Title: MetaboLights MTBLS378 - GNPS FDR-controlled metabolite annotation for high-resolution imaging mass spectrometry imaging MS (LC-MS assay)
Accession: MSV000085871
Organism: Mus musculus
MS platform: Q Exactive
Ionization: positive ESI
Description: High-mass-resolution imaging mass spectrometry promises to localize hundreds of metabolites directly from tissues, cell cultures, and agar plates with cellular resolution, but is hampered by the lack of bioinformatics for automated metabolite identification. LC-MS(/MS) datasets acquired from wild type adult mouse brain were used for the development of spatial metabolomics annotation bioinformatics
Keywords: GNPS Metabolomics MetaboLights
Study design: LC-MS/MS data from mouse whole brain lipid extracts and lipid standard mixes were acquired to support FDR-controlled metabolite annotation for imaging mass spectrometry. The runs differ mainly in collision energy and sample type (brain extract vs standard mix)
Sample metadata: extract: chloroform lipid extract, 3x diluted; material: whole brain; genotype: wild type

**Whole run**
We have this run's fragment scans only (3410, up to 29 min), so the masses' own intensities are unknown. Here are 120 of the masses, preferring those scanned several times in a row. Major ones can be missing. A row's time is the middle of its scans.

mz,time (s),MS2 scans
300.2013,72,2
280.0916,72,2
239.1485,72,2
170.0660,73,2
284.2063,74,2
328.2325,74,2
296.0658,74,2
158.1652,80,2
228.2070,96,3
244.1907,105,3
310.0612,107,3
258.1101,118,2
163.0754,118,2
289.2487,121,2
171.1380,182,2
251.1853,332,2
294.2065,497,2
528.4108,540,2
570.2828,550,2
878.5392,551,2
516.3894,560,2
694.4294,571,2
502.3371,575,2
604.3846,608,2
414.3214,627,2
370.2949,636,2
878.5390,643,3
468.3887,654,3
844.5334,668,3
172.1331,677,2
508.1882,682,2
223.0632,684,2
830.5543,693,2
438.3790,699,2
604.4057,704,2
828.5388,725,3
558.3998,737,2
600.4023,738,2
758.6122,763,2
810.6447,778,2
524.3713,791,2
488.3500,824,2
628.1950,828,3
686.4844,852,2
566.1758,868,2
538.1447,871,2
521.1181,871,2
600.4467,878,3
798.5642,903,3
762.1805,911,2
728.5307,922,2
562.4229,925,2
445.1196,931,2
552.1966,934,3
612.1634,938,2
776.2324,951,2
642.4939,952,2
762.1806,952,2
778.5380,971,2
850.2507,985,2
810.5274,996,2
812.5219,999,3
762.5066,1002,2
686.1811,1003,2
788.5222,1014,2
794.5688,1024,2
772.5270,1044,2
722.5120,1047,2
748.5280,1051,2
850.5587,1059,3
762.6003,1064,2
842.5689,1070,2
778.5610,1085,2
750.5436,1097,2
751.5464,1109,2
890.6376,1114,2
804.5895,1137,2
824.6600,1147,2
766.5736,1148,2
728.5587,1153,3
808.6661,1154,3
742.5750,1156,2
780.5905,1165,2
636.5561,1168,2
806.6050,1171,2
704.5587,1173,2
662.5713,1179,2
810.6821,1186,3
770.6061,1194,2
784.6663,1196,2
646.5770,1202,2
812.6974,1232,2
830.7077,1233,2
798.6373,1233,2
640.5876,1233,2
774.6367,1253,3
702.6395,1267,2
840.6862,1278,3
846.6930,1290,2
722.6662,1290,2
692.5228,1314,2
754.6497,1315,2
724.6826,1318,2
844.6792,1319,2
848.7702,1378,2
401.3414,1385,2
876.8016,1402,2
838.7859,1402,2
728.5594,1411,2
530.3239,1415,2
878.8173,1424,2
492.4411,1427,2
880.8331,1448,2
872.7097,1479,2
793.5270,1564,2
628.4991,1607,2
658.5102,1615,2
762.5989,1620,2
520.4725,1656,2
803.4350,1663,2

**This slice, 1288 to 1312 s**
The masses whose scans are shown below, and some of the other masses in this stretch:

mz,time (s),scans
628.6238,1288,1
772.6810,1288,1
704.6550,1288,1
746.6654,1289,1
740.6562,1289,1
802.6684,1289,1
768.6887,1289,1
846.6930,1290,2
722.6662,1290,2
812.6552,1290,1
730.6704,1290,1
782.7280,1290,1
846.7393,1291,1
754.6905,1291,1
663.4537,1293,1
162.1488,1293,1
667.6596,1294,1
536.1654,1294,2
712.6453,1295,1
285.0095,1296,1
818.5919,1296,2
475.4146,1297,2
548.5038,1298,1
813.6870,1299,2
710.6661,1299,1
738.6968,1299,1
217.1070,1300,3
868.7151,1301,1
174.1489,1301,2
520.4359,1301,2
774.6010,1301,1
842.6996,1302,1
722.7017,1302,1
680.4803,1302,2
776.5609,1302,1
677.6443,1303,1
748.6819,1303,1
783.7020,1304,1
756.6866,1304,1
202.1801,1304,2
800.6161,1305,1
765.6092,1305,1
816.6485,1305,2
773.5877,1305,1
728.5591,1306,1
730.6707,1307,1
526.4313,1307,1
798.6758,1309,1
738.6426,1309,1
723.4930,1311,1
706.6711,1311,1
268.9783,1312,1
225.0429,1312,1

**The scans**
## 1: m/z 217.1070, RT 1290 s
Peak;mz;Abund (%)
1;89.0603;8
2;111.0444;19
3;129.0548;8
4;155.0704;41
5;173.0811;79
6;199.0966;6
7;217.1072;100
Tentatively Lactone G (AA-DEG), O=C1CCCCC(=O)OCCOCCO1 or a related isomer (C10H16O5, [M+H]+).
Structure candidates, most likely first:
- Lactone G (AA-DEG), O=C1CCCCC(=O)OCCOCCO1 as [M+H]+, p=0.32
- bis(2-hydroxyethyl) hexanedioate, O=C(CCCCC(=O)OCCO)OCCO as [M+H-H2O]+, p=0.07
- 6-[2-(2-hydroxyethoxy)ethoxy]-6-oxohexanoic acid, O=C(O)CCCCC(=O)OCCOCCO as [M+H-H2O]+, p=0.06
- other, p=0.55
Assigned peaks:
- 217.1072 = precursor
- 199.0966 = C10H15O4+ loss of H2O
- 173.0811 = C8H13O4+ loss of C2H4O
- 155.0704 = C8H11O3+ loss of C2H6O2
- 129.0548 = C6H9O3+ loss of C4H8O2
- 111.0444 = C6H7O2+
- 89.0603 = C4H9O2+

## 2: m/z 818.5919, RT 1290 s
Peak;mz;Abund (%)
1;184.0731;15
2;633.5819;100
[M+H]+ of PS 38:1, C44H84NO10P (rule-based lipid annotation). Sum composition; the individual chains are not resolved.
Assigned peaks:
- 633.5819 = C41H77O4+

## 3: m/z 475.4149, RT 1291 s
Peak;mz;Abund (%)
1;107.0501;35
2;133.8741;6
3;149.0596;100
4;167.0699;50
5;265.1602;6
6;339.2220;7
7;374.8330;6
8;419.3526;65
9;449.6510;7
Tentatively octadecyl 3-(3-tert-butyl-4-hydroxyphenyl)propanoate, CCCCCCCCCCCCCCCCCCOC(=O)CCc1ccc(O)c(C(C)(C)C)c1 or a related isomer (C31H54O3, [M+H]+). Likely class: Fatty Acyls.
Structure candidates for C31H54O3 [M+H]+, most likely first:
- octadecyl 3-(3-tert-butyl-4-hydroxyphenyl)propanoate, CCCCCCCCCCCCCCCCCCOC(=O)CCc1ccc(O)c(C(C)(C)C)c1, p=0.34
- tetradecyl 3-(3,5-ditert-butyl-4-hydroxyphenyl)propanoate, CCCCCCCCCCCCCCOC(=O)CCc1cc(C(C)(C)C)c(O)c(C(C)(C)C)c1, p=0.06
- octadecan-2-yl 3-(3-tert-butyl-4-hydroxyphenyl)propanoate, CCCCCCCCCCCCCCCCC(C)OC(=O)CCc1ccc(O)c(C(C)(C)C)c1, p=0.04
- octadecyl 3-(2-tert-butyl-4-hydroxyphenyl)propanoate, CCCCCCCCCCCCCCCCCCOC(=O)CCc1ccc(O)cc1C(C)(C)C, p=0.04
- other, p=0.52
Assigned peaks:
- 419.3526 = C27H47O3+ loss of C4H8
- 167.0699 = C9H11O3+
- 149.0596 = C9H9O2+
- 107.0501 = C7H7O+

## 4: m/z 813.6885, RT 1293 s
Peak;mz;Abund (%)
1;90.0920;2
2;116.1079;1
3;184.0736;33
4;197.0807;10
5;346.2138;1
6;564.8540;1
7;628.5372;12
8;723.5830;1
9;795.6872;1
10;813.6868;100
Lipid: SM 42:2;O2 (C47H93N2O6P, [M+H]+).
Assigned peaks:
- 813.6868 = precursor
- 184.0736 = C5H15NO4P+
- 90.0920 = C4H12NO+

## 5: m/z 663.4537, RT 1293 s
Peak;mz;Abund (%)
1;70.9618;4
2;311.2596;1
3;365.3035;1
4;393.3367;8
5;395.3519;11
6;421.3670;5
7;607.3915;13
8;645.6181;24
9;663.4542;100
Composition C42H64O4P+; not identified further. A better scan would help confirm this.

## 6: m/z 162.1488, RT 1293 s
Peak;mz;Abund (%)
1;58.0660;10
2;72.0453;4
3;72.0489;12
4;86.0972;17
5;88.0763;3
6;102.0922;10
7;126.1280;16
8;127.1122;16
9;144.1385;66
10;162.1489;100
Composition C8H20NO2+; not identified further.
Assigned peaks:
- 162.1489 = precursor
- 144.1385 = C8H18NO+ loss of H2O
- 127.1122 = C8H15O+ loss of H2O + NH3
- 126.1280 = C8H16N+ loss of 2 H2O
- 102.0922 = C5H12NO+ loss of C3H8O
- 88.0763 = C4H10NO+ loss of C4H10O
- 86.0972 = C5H12N+ loss of C3H8O2
- 72.0453 = C3H6NO+
- 58.0660 = C3H8N+

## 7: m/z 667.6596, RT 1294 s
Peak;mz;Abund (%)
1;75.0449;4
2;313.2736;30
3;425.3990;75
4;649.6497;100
Composition C43H87O4+; not identified further. Likely class: Glycerolipids.
Assigned peaks:
- 649.6497 = C43H85O3+ loss of H2O
- 425.3990 = C27H53O3+
- 313.2736 = C19H37O3+

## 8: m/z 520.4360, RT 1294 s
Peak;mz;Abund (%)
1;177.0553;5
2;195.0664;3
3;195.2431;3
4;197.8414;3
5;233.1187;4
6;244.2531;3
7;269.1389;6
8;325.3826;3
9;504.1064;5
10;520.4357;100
Composition C32H58NO4+; not identified further. A better scan would help confirm this.

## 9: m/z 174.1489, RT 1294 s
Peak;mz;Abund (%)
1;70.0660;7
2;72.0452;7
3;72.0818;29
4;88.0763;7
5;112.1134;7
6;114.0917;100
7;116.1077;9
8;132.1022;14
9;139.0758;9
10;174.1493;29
C9H20NO2+; most likely C9H19NO2 as [M+H]+. No structure assigned.
Structure candidates for C9H19NO2 [M+H]+, most likely first:
- CC(=O)CC(C)NC(C)(C)CO (in silico), p=0.14
- other, p=0.86
Assigned peaks:
- 174.1493 = precursor
- 132.1022 = C6H14NO2+ loss of C3H6
- 116.1077 = C6H14NO+ loss of C3H6O
- 114.0917 = C6H12NO+ loss of C3H8O
- 112.1134 = C7H14N+ loss of C2H6O2
- 88.0763 = C4H10NO+ loss of C5H10O
- 72.0818 = C4H10N+
- 72.0452 = C3H6NO+
- 70.0660 = C4H8N+

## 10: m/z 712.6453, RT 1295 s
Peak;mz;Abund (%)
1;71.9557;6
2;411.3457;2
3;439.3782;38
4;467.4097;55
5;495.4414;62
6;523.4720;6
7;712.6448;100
Lipid: TG 40:0 (C43H82O6, [M+NH4]+). Sum composition; the individual chains are not resolved.
Assigned peaks:
- 712.6448 = precursor
- 523.4720 = C33H63O4+
- 495.4414 = C31H59O4+
- 467.4097 = C29H55O4+
- 439.3782 = C27H51O4+

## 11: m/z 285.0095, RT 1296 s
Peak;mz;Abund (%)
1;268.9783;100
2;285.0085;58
Reads as inorganic or metal-containing ion. A better scan would help confirm this.

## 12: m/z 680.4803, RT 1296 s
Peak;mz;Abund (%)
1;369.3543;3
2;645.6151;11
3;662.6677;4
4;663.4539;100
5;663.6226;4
[M+NH4]+ of C42H63O4P; best candidate, uncertain: Tris(2,4-di-tert-butylphenyl)phosphate, CC(C)(C)c1ccc(OP(=O)(Oc2ccc(C(C)(C)C)cc2C(C)(C)C)Oc2ccc(C(C)(C)C)cc2C(C)(C)C)c(C(C)(C)C)c1. A better scan would help confirm this.
Structure candidates for C42H63O4P [M+NH4]+, most likely first:
- Tris(2,4-di-tert-butylphenyl)phosphate, CC(C)(C)c1ccc(OP(=O)(Oc2ccc(C(C)(C)C)cc2C(C)(C)C)Oc2ccc(C(C)(C)C)cc2C(C)(C)C)c(C(C)(C)C)c1, p=0.66
- other, p=0.34
Assigned peaks:
- 663.4539 = C42H64O4P+ loss of NH3

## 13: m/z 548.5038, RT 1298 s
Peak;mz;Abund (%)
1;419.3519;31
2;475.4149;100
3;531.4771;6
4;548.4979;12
Composition C35H66NO3+; not identified further. Likely class: Fatty Acyls.
Assigned peaks:
- 531.4771 = C35H63O3+ loss of NH3
- 475.4149 = C31H55O3+ loss of C4H11N
- 419.3519 = C27H47O3+

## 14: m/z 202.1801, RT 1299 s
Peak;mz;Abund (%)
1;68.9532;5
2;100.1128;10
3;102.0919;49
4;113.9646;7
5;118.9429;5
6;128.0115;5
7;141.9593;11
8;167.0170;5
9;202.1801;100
Composition C11H24NO2+; not identified further.
Structure candidates, most likely first:
- Cyclohexyl isovalerate, CC(C)CC(=O)OC1CCCCC1 as [M+NH4]+, p=0.18
- 4-Hydroxy-1-(2-hydroxyethyl)-2,2,6,6-tetramethylpiperidine, CC1(C)CC(O)CC(C)(C)N1CCO as [M+H]+, p=0.04
- 2-Hexenyl 2-methylbutyrate, CCCC=CCOC(=O)C(C)CC as [M+NH4]+, p=0.03
- other, p=0.75
Assigned peaks:
- 202.1801 = precursor
- 102.0919 = C5H12NO+
- 100.1128 = C6H14N+

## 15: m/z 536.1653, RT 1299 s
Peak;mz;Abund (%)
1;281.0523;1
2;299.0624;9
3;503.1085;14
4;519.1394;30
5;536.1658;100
Reads as siloxane background ion. A better scan would help confirm this.

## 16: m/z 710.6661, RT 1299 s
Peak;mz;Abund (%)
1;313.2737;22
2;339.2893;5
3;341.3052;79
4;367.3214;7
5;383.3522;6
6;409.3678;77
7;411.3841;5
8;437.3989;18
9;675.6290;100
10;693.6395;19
[M+NH4]+ of DG 18:0_23:1, C44H84O5 (rule-based lipid annotation).
Assigned peaks:
- 693.6395 = C44H85O5+ loss of NH3
- 675.6290 = C44H83O4+ loss of H2O + NH3
- 437.3989 = C28H53O3+
- 411.3841 = C26H51O3+
- 409.3678 = C26H49O3+
- 383.3522 = C24H47O3+
- 367.3214 = C23H43O3+
- 341.3052 = C21H41O3+
- 339.2893 = C21H39O3+
- 313.2737 = C19H37O3+

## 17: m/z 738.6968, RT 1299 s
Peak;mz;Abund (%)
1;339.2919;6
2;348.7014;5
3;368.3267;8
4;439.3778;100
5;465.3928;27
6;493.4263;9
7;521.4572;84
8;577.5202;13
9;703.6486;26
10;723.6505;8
Tentative composition C46H92NO5+.

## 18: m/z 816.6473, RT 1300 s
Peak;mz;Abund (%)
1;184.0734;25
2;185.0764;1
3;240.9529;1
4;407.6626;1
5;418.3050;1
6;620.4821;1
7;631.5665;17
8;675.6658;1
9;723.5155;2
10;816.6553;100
[M+H]+ of PC 38:1, C46H90NO8P (rule-based lipid annotation). Sum composition; the individual chains are not resolved.
Assigned peaks:
- 816.6553 = precursor
- 675.6658 = C45H87O3+
- 631.5665 = C41H75O4+
- 184.0734 = C5H15NO4P+

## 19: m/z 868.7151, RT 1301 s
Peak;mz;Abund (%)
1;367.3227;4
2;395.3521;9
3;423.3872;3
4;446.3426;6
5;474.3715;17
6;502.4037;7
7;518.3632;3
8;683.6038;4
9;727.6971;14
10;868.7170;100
C51H99NO7P+; most likely C51H98NO7P as [M+H]+. No structure assigned. Likely class: Glycerophospholipids.
Assigned peaks:
- 868.7170 = precursor
- 727.6971 = C49H91O3+
- 518.3632 = C27H53NO6P+
- 502.4037 = C28H57NO4P+
- 395.3521 = C25H47O3+
- 367.3227 = C23H43O3+

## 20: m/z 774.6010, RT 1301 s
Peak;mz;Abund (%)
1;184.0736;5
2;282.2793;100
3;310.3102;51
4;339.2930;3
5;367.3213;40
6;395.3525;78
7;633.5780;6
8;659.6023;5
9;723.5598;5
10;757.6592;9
Composition C43H85NO8P+; not identified further. Likely class: Glycerophospholipids.
Assigned peaks:
- 395.3525 = C25H47O3+
- 367.3213 = C23H43O3+
- 310.3102 = C20H40NO+
- 282.2793 = C18H36NO+
- 184.0736 = C5H15NO4P+

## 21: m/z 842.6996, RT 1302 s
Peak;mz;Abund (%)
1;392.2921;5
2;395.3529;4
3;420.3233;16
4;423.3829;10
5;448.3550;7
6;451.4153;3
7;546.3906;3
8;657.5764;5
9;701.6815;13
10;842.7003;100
Composition C49H97NO7P+; not identified further. Likely class: Glycerophospholipids.
Assigned peaks:
- 842.7003 = precursor
- 701.6815 = C47H89O3+
- 546.3906 = C29H57NO6P+
- 451.4153 = C29H55O3+
- 423.3829 = C27H51O3+
- 395.3529 = C25H47O3+

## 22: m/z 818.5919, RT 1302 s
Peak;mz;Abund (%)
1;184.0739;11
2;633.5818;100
PS 38:1, C44H84NO10P, [M+H]+; phosphatidylserine by its class-specific fragments. Only the total of carbons and double bonds is known.
Assigned peaks:
- 633.5818 = C41H77O4+

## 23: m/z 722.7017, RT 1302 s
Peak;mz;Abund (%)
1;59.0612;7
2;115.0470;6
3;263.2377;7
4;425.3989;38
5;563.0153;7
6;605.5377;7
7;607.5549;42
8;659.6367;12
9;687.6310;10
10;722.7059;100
By mass alone: 59.0612 C2H7N2+. Ranked ion formulas (unconfirmed): C46H92NO4+ 0.37.

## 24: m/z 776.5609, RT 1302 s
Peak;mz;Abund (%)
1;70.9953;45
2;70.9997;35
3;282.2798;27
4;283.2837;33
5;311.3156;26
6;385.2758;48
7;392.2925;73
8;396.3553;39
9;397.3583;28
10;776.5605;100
Tentative composition C45H79NO7P+. Likely class: Glycerophospholipids.
Assigned peaks:
- 776.5605 = precursor
- 385.2758 = C25H37O3+
- 282.2798 = C18H36NO+

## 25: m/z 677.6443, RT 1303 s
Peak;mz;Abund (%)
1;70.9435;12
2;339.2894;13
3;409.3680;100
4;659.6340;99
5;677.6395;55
Tentative composition C44H85O4+.
Assigned peaks:
- 677.6395 = precursor
- 659.6340 = C44H83O3+ loss of H2O
- 409.3680 = C26H49O3+
- 339.2894 = C21H39O3+

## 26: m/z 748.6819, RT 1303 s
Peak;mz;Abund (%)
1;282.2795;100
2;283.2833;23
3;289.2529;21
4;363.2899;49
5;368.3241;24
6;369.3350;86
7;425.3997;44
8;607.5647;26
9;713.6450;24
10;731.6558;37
Composition C47H90NO5+; not identified further. Likely class: Glycerolipids.
Assigned peaks:
- 731.6558 = C47H87O5+ loss of NH3
- 713.6450 = C47H85O4+ loss of H2O + NH3
- 607.5647 = C39H75O4+
- 425.3997 = C27H53O3+
- 369.3350 = C23H45O3+
- 363.2899 = C23H39O3+
- 289.2529 = C20H33O+
- 282.2795 = C18H36NO+

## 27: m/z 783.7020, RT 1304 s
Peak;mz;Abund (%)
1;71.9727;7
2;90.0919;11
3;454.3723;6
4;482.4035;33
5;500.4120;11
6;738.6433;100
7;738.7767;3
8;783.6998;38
Neutral losses: C2H7N to 738.6433. By mass alone: 90.0919 C4H12NO+.

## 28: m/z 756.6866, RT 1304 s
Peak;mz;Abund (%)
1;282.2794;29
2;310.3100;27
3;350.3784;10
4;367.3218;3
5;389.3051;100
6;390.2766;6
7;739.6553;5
Ranked ion formulas (unconfirmed): C49H90NO4+ 0.65. Assuming C49H90NO4+: assigned ions: 739.6553 C49H87O4+, 389.3051 C25H41O3+, 350.3784 C24H48N+, 310.3100 C20H40NO+, 282.2794 C18H36NO+.

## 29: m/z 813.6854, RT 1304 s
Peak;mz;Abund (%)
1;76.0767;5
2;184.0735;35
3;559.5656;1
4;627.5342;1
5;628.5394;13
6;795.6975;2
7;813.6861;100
[M+H]+ of SM 42:2;O2, C47H93N2O6P (rule-based lipid annotation).
Assigned peaks:
- 813.6861 = precursor
- 184.0735 = C5H15NO4P+
- 76.0767 = C3H10NO+

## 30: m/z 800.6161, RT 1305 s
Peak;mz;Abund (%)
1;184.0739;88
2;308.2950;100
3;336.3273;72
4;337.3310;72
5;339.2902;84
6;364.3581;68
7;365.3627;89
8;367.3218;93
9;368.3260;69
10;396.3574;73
Composition C45H87NO8P+; not identified further. Likely class: Glycerophospholipids.
Assigned peaks:
- 367.3218 = C23H43O3+
- 364.3581 = C24H46NO+
- 339.2902 = C21H39O3+
- 336.3273 = C22H42NO+
- 308.2950 = C20H38NO+
- 184.0739 = C5H15NO4P+

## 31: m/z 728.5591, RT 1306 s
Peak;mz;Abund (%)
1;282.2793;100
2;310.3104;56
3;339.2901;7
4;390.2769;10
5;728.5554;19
Likely the lipid PE O-36:3 (C41H78NO7P, [M+H]+).
Assigned peaks:
- 728.5554 = precursor
- 339.2901 = C21H39O3+
- 310.3104 = C20H40NO+
- 282.2793 = C18H36NO+

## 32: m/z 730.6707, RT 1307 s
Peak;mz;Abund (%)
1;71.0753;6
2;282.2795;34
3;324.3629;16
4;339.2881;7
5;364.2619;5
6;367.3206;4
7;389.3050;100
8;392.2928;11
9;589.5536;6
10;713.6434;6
Composition C47H88NO4+; not identified further. Likely class: Glycerolipids.
Assigned peaks:
- 713.6434 = C47H85O4+ loss of NH3
- 589.5536 = C39H73O3+
- 389.3050 = C25H41O3+
- 339.2881 = C21H39O3+
- 324.3629 = C22H46N+
- 282.2795 = C18H36NO+

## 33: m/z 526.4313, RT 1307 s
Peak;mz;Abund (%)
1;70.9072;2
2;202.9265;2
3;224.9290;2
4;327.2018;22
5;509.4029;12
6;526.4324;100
C27H60NO8+; most likely C27H56O8 as [M+NH4]+. No structure assigned. Likely class: Organooxygen compounds. A better scan would help confirm this.
Assigned peaks:
- 526.4324 = precursor
- 509.4029 = C27H57O8+ loss of NH3
- 327.2018 = C14H31O8+

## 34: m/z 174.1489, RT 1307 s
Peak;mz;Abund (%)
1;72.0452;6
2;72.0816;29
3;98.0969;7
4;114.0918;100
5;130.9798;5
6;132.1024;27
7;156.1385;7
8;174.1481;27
C9H20NO2+; most likely C9H19NO2 as [M+H]+. No structure assigned.
Structure candidates for C9H19NO2 [M+H]+, most likely first:
- CC(=O)CC(C)NC(C)(C)CO (in silico), p=0.14
- other, p=0.86
Assigned peaks:
- 174.1481 = precursor
- 156.1385 = C9H18NO+ loss of H2O
- 132.1024 = C6H14NO2+ loss of C3H6
- 114.0918 = C6H12NO+ loss of C3H8O
- 98.0969 = C6H12N+ loss of C3H8O2
- 72.0816 = C4H10N+
- 72.0452 = C3H6NO+

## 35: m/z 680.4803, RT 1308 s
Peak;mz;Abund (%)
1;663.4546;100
[M+NH4]+ of C42H63O4P; best candidate, uncertain: Tris(2,4-di-tert-butylphenyl)phosphate, CC(C)(C)c1ccc(OP(=O)(Oc2ccc(C(C)(C)C)cc2C(C)(C)C)Oc2ccc(C(C)(C)C)cc2C(C)(C)C)c(C(C)(C)C)c1. A better scan would help confirm this.
Structure candidates for C42H63O4P [M+NH4]+, most likely first:
- Tris(2,4-di-tert-butylphenyl)phosphate, CC(C)(C)c1ccc(OP(=O)(Oc2ccc(C(C)(C)C)cc2C(C)(C)C)Oc2ccc(C(C)(C)C)cc2C(C)(C)C)c(C(C)(C)C)c1, p=0.68
- other, p=0.32
Assigned peaks:
- 663.4546 = C42H64O4P+ loss of NH3

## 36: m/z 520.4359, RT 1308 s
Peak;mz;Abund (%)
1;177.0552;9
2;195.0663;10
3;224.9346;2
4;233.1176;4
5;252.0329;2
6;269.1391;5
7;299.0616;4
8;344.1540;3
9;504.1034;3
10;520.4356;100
Composition C32H58NO4+; not identified further. A better scan would help confirm this.

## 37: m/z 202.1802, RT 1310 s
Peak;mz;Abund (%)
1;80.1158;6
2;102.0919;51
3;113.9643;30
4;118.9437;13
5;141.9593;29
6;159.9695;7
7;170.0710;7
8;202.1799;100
Composition C11H24NO2+; not identified further. A better scan would help confirm this.

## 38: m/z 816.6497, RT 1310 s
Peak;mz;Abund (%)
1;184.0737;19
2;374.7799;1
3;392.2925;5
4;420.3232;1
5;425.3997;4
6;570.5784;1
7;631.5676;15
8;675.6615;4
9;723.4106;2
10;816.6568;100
Fragments are those of a phosphatidylcholine. Mass fits PC 38:1, C46H90NO8P, as [M+H]+.
Assigned peaks:
- 816.6568 = precursor
- 631.5676 = C41H75O4+
- 425.3997 = C27H53O3+
- 184.0737 = C5H15NO4P+

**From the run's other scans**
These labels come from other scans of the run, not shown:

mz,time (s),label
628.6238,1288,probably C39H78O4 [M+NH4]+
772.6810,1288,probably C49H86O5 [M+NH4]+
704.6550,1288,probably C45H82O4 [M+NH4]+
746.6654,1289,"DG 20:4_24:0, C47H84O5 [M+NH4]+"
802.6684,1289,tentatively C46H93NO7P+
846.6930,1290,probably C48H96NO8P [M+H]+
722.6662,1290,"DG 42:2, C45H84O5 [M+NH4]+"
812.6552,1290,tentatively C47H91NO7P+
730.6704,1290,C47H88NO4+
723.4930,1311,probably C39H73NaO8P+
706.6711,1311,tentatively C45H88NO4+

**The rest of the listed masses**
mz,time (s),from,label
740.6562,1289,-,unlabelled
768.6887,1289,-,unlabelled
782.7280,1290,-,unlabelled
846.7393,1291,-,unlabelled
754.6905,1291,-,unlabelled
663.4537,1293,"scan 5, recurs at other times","probably C42H64O4P+ (perhaps background, or a peak's tail)"
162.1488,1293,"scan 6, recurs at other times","C8H20NO2+ (perhaps background, or a peak's tail)"
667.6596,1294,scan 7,C43H87O4+
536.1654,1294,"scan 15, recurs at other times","probably a siloxane background ion (perhaps background, or a peak's tail)"
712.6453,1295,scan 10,"TG 40:0, C43H82O6 [M+NH4]+"
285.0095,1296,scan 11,probably an inorganic or metal-containing ion
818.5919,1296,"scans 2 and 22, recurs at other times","PS 38:1, C44H84NO10P [M+H]+ (perhaps background, or a peak's tail)"
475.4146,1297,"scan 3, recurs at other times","tentatively octadecyl 3-(3-tert-butyl-4-hydroxyphenyl)propanoate or an isomer, C31H54O3 [M+H]+, usually a lab contaminant (perhaps background, or a peak's tail)"
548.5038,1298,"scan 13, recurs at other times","C35H66NO3+ (perhaps background, or a peak's tail)"
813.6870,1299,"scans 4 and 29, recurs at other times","SM 42:2;O2, C47H93N2O6P [M+H]+ (perhaps background, or a peak's tail)"
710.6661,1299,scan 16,"DG 18:0_23:1, C44H84O5 [M+NH4]+"
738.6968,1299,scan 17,tentatively C46H92NO5+
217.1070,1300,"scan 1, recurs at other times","tentatively Lactone G (AA-DEG) or an isomer, C10H16O5 [M+H]+, usually a lab contaminant (perhaps background, or a peak's tail)"
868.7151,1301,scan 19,probably C51H98NO7P [M+H]+
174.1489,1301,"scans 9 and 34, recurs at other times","probably C9H19NO2 [M+H]+ (perhaps background, or a peak's tail)"
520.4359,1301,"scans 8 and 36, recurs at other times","probably C32H58NO4+ (perhaps background, or a peak's tail)"
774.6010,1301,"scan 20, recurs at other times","C43H85NO8P+ (perhaps background, or a peak's tail)"
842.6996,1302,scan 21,C49H97NO7P+
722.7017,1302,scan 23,unlabelled
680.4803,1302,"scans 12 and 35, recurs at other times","tentatively Tris(2,4-di-tert-butylphenyl)phosphate, C42H63O4P [M+NH4]+, usually a lab contaminant (perhaps background, or a peak's tail)"
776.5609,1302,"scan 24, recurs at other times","tentatively C45H79NO7P+ (perhaps background, or a peak's tail)"
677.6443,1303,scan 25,tentatively C44H85O4+
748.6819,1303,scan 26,C47H90NO5+
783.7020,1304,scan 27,unlabelled
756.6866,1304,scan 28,unlabelled
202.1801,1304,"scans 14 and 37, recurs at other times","C11H24NO2+ (perhaps background, or a peak's tail)"
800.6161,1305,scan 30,C45H87NO8P+
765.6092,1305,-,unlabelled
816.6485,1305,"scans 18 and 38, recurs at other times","PC 38:1, C46H90NO8P [M+H]+ (perhaps background, or a peak's tail)"
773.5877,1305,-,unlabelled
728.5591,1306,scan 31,"likely PE O-36:3, C41H78NO7P [M+H]+"
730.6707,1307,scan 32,C47H88NO4+
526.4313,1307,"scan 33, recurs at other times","probably C27H56O8 [M+NH4]+ (perhaps background, or a peak's tail)"
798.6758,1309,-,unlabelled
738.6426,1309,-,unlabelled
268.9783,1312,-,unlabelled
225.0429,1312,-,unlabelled